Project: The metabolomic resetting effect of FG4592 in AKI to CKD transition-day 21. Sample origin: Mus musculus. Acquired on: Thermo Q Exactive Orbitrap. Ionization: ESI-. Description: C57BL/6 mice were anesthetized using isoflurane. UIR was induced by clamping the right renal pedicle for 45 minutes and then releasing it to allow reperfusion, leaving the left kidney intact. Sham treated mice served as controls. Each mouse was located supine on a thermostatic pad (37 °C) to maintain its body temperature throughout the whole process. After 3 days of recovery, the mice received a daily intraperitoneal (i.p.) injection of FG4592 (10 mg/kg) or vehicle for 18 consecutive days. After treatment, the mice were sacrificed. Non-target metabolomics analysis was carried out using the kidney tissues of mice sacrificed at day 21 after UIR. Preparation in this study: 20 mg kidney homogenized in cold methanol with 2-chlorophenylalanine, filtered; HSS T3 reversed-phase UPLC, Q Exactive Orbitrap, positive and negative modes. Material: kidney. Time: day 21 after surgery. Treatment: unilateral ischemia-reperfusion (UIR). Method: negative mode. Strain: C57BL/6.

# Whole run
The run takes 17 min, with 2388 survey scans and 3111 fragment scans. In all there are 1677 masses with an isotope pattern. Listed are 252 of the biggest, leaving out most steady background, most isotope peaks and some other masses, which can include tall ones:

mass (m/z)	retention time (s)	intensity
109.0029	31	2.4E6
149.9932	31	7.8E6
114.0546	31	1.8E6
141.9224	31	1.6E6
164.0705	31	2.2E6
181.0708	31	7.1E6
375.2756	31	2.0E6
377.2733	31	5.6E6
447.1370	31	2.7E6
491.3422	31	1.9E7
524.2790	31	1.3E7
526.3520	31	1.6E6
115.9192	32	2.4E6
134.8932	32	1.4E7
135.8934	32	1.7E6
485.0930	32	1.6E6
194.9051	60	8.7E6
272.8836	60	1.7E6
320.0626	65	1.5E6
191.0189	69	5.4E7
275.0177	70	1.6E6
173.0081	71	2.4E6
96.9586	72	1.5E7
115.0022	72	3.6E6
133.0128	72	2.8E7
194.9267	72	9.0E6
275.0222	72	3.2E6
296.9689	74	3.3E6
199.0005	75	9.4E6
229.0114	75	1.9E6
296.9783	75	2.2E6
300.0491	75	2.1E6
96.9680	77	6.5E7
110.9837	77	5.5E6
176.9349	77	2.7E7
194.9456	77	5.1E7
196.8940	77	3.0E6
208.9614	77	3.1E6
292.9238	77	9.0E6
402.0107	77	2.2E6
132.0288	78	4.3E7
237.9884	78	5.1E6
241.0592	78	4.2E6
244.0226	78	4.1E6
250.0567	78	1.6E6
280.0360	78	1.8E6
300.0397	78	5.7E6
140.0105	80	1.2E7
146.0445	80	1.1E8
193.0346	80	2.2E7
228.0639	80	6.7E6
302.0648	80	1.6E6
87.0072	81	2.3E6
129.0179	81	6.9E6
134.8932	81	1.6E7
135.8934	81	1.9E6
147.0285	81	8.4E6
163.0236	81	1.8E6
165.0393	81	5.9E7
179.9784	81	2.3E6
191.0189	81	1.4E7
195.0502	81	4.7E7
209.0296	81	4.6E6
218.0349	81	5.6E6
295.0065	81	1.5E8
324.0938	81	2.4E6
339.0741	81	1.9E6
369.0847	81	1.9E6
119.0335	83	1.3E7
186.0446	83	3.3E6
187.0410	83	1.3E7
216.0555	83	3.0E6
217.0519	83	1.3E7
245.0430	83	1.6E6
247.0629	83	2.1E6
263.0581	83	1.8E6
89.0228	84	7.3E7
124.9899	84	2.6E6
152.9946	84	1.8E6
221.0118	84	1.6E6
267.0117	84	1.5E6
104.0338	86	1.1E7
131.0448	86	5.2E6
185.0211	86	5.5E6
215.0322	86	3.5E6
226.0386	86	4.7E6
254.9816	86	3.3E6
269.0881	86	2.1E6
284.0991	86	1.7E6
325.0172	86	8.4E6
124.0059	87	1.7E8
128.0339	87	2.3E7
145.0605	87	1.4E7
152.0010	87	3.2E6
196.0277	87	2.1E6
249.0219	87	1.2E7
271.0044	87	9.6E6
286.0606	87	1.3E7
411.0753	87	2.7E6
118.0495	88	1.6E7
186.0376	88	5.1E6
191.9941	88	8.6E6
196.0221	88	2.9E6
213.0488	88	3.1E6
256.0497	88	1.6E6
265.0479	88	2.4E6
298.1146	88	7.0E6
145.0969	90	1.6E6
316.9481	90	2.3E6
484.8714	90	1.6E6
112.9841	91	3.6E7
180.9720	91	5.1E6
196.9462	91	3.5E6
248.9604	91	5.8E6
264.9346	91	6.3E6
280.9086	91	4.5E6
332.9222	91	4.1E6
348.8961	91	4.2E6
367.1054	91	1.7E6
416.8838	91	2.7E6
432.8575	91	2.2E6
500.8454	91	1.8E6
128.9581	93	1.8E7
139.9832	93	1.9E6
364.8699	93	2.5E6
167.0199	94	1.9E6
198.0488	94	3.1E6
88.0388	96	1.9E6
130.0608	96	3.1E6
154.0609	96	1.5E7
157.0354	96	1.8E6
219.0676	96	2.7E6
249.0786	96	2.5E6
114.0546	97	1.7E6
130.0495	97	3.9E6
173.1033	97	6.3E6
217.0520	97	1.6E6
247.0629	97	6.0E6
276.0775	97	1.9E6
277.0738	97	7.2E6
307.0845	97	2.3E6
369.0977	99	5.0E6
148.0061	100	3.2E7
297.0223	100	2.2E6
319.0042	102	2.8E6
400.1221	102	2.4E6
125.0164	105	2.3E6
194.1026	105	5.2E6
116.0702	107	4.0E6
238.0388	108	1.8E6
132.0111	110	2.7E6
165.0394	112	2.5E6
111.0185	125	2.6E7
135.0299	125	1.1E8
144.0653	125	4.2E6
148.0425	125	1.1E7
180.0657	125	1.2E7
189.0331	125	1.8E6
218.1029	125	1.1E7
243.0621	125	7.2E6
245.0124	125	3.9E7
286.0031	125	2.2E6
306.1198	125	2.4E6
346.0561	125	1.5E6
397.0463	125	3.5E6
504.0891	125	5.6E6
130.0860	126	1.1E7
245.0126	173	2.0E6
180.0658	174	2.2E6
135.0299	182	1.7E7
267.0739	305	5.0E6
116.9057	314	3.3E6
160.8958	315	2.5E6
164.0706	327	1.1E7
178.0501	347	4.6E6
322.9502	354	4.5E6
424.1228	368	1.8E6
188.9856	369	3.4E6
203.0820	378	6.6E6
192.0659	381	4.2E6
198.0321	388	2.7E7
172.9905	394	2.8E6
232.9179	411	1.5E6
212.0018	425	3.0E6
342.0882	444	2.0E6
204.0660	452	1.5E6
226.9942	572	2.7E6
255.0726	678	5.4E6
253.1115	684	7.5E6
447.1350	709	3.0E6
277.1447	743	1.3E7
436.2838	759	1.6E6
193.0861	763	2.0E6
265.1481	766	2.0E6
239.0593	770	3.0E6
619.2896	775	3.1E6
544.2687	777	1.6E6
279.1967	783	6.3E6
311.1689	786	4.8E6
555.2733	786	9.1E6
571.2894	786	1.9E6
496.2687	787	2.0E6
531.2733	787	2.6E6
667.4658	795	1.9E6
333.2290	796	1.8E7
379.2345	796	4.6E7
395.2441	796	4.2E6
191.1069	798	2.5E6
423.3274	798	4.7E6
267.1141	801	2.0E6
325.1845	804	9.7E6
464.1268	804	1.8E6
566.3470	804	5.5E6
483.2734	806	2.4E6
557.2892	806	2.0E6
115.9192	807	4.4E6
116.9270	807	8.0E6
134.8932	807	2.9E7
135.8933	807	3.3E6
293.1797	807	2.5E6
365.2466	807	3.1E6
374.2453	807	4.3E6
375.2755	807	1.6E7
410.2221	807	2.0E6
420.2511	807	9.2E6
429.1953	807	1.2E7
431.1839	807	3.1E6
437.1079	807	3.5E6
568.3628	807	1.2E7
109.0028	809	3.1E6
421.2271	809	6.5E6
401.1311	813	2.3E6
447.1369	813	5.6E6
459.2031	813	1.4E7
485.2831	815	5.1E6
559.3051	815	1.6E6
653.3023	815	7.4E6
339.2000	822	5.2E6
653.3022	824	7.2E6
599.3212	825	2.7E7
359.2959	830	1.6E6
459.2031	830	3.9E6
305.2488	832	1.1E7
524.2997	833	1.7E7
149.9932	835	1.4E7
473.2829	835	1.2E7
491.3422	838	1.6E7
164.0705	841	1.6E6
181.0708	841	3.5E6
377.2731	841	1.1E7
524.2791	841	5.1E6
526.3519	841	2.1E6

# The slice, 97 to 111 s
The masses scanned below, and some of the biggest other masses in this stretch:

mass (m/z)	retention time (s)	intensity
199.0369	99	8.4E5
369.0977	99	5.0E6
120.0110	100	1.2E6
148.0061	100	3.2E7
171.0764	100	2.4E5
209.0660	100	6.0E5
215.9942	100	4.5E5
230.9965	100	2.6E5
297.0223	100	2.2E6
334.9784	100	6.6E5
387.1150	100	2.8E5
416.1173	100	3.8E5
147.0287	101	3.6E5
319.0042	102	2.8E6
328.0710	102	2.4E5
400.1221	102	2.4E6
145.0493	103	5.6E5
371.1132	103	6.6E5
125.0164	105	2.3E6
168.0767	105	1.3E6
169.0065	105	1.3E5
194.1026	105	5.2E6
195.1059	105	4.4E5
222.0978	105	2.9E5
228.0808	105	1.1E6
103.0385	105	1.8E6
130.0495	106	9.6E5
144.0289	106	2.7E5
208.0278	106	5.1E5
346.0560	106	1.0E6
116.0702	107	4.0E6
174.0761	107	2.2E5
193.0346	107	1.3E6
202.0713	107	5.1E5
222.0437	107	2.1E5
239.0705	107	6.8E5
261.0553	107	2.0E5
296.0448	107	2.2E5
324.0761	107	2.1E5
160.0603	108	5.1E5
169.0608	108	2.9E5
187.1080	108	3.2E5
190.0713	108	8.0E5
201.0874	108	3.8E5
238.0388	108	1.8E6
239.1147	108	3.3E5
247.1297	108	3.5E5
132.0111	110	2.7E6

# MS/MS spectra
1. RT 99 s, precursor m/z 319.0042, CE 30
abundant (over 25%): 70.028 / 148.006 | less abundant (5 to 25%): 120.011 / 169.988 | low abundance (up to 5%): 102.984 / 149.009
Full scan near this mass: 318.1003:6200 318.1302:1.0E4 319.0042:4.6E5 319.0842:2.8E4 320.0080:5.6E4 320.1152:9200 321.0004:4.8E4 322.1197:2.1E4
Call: Candidate ion formulas, none certain: C10H11N2O6S2-, score 0.59. If right, neutral C10H12N2O6S2, [M-H]-. Assuming C10H11N2O6S2-: assigned product ions: 148.006 C4H6NO3S-, 120.011 C3H6NO2S-, 70.028 C3H4NO-.

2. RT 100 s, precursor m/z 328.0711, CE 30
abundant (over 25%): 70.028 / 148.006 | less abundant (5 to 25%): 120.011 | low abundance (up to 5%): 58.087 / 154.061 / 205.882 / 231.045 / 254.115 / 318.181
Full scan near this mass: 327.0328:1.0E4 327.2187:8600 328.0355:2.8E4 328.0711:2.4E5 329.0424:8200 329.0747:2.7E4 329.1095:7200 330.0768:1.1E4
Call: Mass differences fit C6H12O6 to 148.006. Fragments with one fitting formula: 70.028 C3H4NO-.

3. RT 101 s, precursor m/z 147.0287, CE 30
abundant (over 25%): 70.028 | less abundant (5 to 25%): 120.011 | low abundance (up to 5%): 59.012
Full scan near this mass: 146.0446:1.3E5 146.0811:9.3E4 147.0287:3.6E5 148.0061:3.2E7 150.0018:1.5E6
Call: Tentative composition C5H7O5-. This ion alone may not settle the call.

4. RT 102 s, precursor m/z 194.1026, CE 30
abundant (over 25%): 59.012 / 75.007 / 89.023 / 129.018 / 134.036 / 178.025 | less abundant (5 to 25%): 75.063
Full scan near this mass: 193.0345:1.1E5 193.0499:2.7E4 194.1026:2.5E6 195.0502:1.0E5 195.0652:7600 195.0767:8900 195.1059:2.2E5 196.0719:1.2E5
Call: Tentative composition C7H16NO5-. This scan alone may not settle the call.
Ranked candidates for C7H17NO5 [M-H]-: meglumine, CNCC(O)C(O)C(O)C(O)CO, p=28% | other, p=72%
Fragment ions: 59.012: C2H3O2- | 75.007: C2H3O3- | 89.023: C3H5O3-

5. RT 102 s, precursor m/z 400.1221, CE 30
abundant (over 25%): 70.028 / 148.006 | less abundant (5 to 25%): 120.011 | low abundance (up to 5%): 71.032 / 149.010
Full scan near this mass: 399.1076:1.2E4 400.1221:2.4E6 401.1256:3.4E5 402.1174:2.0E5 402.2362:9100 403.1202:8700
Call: Candidate ion formulas, none certain: C21H22NO5S-, score 0.33. Fragments with one fitting formula: 70.028 C3H4NO-.

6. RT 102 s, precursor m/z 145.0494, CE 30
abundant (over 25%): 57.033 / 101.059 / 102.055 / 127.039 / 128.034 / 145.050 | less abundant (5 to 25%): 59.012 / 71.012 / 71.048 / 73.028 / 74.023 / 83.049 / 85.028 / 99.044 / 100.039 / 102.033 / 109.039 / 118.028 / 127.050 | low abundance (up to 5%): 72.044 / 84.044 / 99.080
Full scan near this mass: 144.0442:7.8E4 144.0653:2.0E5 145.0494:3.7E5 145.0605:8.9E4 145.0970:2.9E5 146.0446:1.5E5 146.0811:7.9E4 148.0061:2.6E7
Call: Composition C6H9O4-; not identified further.
Fragment ions: 57.033: C3H5O- (C3H4O3 lost) | 59.012: C2H3O2- (C4H6O2 lost) | 71.012: C3H3O2- (C3H6O2 lost) | 71.048: C4H7O- (C2H2O3 lost) | 73.028: C3H5O2- (C3H4O2 lost) | 83.049: C5H7O- (CH2O3 lost) | 85.028: C4H5O2- (C2H4O2 lost) | 99.044: C5H7O2- (CH2O2 lost) | 101.059: C5H9O2- (CO2 lost) | 127.039: C6H7O3- (H2O lost) | 145.050: C6H9O4- (precursor)

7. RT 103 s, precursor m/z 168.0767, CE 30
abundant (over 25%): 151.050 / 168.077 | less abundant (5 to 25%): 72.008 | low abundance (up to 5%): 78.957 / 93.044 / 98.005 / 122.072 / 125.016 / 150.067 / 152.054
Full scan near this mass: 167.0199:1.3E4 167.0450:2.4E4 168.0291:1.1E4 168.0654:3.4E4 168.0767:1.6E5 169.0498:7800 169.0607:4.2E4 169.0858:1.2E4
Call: [M-H]- of C7H11N3O2; best candidate, uncertain: 1-Methyl-L-histidine, Cn1cnc(CC(N)C(=O)O)c1. Likely class: Carboxylic acids and derivatives.
Ranked candidates for C7H11N3O2 [M-H]-: 1-Methyl-L-histidine, Cn1cnc(CC(N)C(=O)O)c1, p=67% | 3-methylhistidine, Cn1cncc1CC(N)C(=O)O, p=25% | other, p=8%
Fragment ions: 72.008: C2H2NO2- (C5H8N2 lost) | 93.044: C5H5N2- (C2H5NO2 lost) | 150.067: C7H8N3O- (H2O lost) | 151.050: C7H7N2O2- (NH3 lost) | 168.077: C7H10N3O2- (precursor)

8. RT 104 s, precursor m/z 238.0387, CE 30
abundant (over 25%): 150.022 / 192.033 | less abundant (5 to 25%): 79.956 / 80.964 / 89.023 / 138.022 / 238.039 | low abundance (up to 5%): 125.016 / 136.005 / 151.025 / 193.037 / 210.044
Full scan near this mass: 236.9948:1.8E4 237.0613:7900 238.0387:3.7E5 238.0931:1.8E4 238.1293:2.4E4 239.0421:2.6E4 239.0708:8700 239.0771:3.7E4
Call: Candidate ion formulas, none certain: C7H12NO6S-, score 0.84. Assuming C7H12NO6S-: fragment formulas: 192.033 C6H10NO4S-, 150.022 C4H8NO3S-, 138.022 C3H8NO3S-, 89.023 C3H5O3-, 80.964 HO3S-. Mass differences fit CH2O2 to 192.033.

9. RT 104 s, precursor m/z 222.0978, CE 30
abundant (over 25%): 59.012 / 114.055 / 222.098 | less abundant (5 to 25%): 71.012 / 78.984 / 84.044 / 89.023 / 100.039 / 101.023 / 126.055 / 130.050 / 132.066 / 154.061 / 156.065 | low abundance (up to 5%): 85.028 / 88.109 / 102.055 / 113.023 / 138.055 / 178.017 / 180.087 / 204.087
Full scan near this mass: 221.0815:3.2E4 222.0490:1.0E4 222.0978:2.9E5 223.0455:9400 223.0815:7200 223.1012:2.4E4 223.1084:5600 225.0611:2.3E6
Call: Likely formula C8H17NO6 ([M-H]-, ion C8H16NO6-). Likely class: Organooxygen compounds.
Ranked candidates for C8H17NO6 [M-H]-: N-(1,3,4,5,6-pentahydroxyhexan-2-yl)acetamide, CC(=O)NC(CO)C(O)C(O)C(O)CO, p=15% | O=C(CNCCO)C(O)C(O)C(O)CO (in silico), p=4% | other, p=81%
Fragment ions: 59.012: C2H3O2- | 71.012: C3H3O2- | 84.044: C4H6NO- | 89.023: C3H5O3- | 100.039: C4H6NO2- | 101.023: C4H5O3- | 113.023: C5H5O3- | 114.055: C5H8NO2- | 126.055: C6H8NO2- | 130.050: C5H8NO3- (C3H8O3 lost) | 132.066: C5H10NO3- (C3H6O3 lost) | 138.055: C7H8NO2- | 156.065: C7H10NO3- | 222.098: C8H16NO6- (precursor)

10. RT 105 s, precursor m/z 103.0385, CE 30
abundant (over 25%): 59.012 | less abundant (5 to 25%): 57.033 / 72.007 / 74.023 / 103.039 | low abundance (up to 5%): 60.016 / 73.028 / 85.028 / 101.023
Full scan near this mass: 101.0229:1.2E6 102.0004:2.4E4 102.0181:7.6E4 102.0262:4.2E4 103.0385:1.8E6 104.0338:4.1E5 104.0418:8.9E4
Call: Composition C4H7O3-; not identified further.
Fragment ions: 57.033: C3H5O- (CH2O2 lost) | 59.012: C2H3O2- (C2H4O lost) | 103.039: C4H7O3- (precursor)

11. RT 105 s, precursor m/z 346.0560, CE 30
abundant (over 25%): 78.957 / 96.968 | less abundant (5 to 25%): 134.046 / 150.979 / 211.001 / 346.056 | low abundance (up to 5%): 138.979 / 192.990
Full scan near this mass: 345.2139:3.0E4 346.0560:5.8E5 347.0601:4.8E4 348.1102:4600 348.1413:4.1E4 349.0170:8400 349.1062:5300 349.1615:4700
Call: Level 2: adenosine 5'-monophosphate | C10H14N5O7P | [M-H]- | Nc1ncnc2c1ncn2C1OC(COP(=O)(O)O)C(O)C1O Ambiguous: 3'-AMP (Nc1ncnc2c1ncn2C1OC(CO)C(OP(=O)(O)O)C1O) fits too.
Fragment ions: 78.957: O3P- | 96.968: H2O4P- | 346.056: C10H13N5O7P- (precursor)

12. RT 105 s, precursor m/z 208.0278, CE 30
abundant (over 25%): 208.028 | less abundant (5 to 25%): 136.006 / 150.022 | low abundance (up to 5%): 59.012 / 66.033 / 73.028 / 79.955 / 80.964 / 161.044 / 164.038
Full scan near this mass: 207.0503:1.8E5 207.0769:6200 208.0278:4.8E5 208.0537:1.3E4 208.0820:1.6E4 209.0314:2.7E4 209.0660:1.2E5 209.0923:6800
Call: Tentative composition C6H10NO5S-.
Fragment ions: 73.028: C3H5O2- | 80.964: HO3S- | 136.006: C3H6NO3S- (C3H4O2 lost) | 150.022: C4H8NO3S- (C2H2O2 lost) | 161.044: C6H9O5- (HNS lost) | 164.038: C5H10NO3S- (CO2 lost) | 208.028: C6H10NO5S- (precursor)

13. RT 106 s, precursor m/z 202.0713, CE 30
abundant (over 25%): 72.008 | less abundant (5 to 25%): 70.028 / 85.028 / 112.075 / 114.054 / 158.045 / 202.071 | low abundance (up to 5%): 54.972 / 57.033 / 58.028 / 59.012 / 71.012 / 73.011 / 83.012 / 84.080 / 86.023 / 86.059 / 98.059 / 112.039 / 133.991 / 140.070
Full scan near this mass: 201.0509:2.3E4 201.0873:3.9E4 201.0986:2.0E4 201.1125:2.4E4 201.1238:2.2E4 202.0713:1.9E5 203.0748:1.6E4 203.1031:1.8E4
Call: Composition C8H12NO5-; not identified further. Likely class: Carboxylic acids and derivatives.
Fragment ions: 70.028: C3H4NO- | 72.008: C2H2NO2- | 85.028: C4H5O2- | 112.075: C6H10NO- (C2H2O4 lost) | 114.054: C5H8NO2- (C3H4O3 lost) | 158.045: C6H8NO4- (C2H4O lost) | 202.071: C8H12NO5- (precursor)

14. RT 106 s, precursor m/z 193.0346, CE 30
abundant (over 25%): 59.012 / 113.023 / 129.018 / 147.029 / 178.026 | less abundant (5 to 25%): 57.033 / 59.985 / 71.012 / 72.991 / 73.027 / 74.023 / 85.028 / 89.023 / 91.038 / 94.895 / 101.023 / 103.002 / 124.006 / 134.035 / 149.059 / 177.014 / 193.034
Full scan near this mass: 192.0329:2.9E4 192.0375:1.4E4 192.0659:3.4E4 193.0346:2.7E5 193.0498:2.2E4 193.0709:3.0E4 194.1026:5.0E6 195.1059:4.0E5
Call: Composition C6H9O7-; not identified further.
Fragment ions: 57.033: C3H5O- | 59.012: C2H3O2- | 71.012: C3H3O2- | 72.991: C2HO3- | 73.027: C3H5O2- | 85.028: C4H5O2- | 89.023: C3H5O3- | 91.038: C3H7O3- | 101.023: C4H5O3- (C2H4O4 lost) | 103.002: C3H3O4- (C3H6O3 lost) | 113.023: C5H5O3- (CH4O4 lost) | 129.018: C5H5O4- (CH2O2 + H2O lost) | 147.029: C5H7O5- (CH2O2 lost) | 193.034: C6H9O7- (precursor)

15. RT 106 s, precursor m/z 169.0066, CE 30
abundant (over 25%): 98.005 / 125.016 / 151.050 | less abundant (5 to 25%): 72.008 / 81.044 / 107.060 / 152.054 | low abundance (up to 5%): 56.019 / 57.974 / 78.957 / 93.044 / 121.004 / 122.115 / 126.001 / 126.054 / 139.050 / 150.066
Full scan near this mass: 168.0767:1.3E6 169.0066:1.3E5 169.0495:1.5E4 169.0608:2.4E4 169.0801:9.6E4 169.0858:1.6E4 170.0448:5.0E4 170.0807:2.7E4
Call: Tentative composition C6H5N2O2S-. This scan alone may not settle the call. The spectrum may be mixed.
Ranked candidates for C6H6N2O2S [M-H]-: 1,3-thiazepin-4-ylcarbamic acid, O=C(O)NC1=CC=CSC=N1, p=16% | O=C(O)C=Cc1c[nH]c(=S)[nH]1, p=8% | other, p=76%
Fragment ions: 72.008: C2H2NO2- (C4H3NS lost) | 81.044: C4H5N2- (C2O2S lost) | 93.044: C5H5N2- (CO2S lost) | 98.005: C4H4NS- (C2HNO2 lost) | 125.016: C5H5N2S- (CO2 lost)

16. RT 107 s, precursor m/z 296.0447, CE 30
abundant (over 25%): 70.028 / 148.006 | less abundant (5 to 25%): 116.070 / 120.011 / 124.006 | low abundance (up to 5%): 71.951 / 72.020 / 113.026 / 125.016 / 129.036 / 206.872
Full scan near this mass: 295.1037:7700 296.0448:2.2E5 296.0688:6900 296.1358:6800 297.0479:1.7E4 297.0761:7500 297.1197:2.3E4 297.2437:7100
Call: Candidate ion formulas, none certain: C9H14NO8S-, score 0.08. Fragments with one fitting formula: 116.070 C5H10NO2-, 70.028 C3H4NO-.

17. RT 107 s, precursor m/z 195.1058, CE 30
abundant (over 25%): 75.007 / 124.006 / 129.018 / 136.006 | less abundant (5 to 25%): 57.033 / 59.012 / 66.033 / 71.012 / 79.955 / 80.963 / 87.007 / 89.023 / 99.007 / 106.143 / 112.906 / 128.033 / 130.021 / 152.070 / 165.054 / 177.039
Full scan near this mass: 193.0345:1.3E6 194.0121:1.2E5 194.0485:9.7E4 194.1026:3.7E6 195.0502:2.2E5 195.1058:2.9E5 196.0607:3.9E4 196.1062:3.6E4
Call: Tentative composition C7H16NO5-. The selected precursor is its M+1 isotope peak.

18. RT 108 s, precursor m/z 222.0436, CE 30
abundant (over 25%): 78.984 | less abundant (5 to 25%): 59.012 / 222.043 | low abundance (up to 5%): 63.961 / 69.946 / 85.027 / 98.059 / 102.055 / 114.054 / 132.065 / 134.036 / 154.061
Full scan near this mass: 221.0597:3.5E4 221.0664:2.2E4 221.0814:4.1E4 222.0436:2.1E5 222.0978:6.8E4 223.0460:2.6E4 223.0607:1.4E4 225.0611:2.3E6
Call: Likely formula C7H13NO5S ([M-H]-, ion C7H12NO5S-). Likely class: Carboxylic acids and derivatives.
Ranked candidates for C7H13NO5S [M-H]-: N-acetyl-methionine sulfone, CC(=O)NC(CCS(C)(=O)=O)C(=O)O, p=45% | other, p=55%
Fragment ions: 59.012: C2H3O2- | 78.984: CH3O2S- | 222.043: C7H12NO5S- (precursor)

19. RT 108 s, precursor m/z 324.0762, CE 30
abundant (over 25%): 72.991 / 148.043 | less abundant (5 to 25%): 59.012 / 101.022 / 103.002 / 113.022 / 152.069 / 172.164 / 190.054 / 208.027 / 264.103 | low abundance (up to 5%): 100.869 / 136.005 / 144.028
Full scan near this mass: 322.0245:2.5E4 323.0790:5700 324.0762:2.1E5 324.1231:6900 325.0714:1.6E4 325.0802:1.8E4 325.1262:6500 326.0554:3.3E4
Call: Mass differences fit C6H8O6 to 148.043. Fragments with one fitting formula: 103.002 C3H3O4-, 72.991 C2HO3-, 59.012 C2H3O2-.

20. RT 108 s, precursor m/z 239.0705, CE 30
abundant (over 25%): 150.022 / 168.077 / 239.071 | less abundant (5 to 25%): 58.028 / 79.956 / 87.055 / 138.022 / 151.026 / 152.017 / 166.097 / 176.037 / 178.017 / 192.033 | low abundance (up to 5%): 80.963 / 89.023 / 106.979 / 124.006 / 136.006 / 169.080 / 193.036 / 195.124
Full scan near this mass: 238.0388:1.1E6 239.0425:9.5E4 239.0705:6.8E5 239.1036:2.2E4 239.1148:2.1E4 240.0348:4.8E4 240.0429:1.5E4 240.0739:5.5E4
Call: Fragments with one fitting formula: 87.055 C3H7N2O-, 58.028 C2H4NO-.

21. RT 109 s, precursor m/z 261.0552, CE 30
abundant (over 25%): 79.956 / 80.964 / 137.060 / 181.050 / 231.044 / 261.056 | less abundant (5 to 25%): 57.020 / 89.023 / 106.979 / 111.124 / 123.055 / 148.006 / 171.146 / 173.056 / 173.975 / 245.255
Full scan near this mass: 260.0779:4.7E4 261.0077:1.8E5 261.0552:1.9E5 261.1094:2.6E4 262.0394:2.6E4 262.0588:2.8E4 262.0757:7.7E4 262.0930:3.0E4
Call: Candidate ion formulas, none certain: C9H13N2O5S-, score 0.24. Mass differences fit CH2O to 231.044. Fragments with one fitting formula: 89.023 C3H5O3-. The spectrum may be mixed.

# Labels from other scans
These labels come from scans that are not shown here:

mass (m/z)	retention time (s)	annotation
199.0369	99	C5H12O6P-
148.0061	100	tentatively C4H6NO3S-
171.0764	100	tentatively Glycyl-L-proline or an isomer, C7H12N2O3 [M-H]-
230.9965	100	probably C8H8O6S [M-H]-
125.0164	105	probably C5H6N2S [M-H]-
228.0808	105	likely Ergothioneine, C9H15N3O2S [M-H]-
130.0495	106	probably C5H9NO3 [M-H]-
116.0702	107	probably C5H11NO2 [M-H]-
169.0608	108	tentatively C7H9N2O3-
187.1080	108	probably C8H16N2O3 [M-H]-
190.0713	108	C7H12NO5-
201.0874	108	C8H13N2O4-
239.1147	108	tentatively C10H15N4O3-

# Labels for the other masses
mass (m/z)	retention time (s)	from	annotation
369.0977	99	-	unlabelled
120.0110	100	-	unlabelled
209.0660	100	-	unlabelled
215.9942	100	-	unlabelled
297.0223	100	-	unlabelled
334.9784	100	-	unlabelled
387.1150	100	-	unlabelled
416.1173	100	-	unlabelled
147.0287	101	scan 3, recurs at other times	tentatively C5H7O5- (perhaps background, or a peak's tail)
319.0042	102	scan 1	unlabelled
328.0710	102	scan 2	unlabelled
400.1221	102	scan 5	unlabelled
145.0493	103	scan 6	C6H9O4-
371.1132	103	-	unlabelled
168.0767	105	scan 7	tentatively 1-Methyl-L-histidine, C7H11N3O2 [M-H]-
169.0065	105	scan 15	tentatively C6H5N2O2S- (the spectrum may be mixed)
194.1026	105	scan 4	tentatively C7H16NO5-
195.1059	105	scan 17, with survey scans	probably an isotope peak of 194.1026
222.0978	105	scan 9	probably C8H17NO6 [M-H]-
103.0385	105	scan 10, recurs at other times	C4H7O3- (perhaps background, or a peak's tail)
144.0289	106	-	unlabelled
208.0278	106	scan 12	tentatively C6H10NO5S-
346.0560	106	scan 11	putatively adenosine 5'-monophosphate or an isomer, C10H14N5O7P [M-H]-
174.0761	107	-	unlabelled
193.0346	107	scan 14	C6H9O7-
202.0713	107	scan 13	C8H12NO5-
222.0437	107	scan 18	probably C7H13NO5S [M-H]-
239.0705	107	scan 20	unlabelled
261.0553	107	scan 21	unlabelled
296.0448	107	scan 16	unlabelled
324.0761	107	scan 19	unlabelled
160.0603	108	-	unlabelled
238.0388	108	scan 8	unlabelled
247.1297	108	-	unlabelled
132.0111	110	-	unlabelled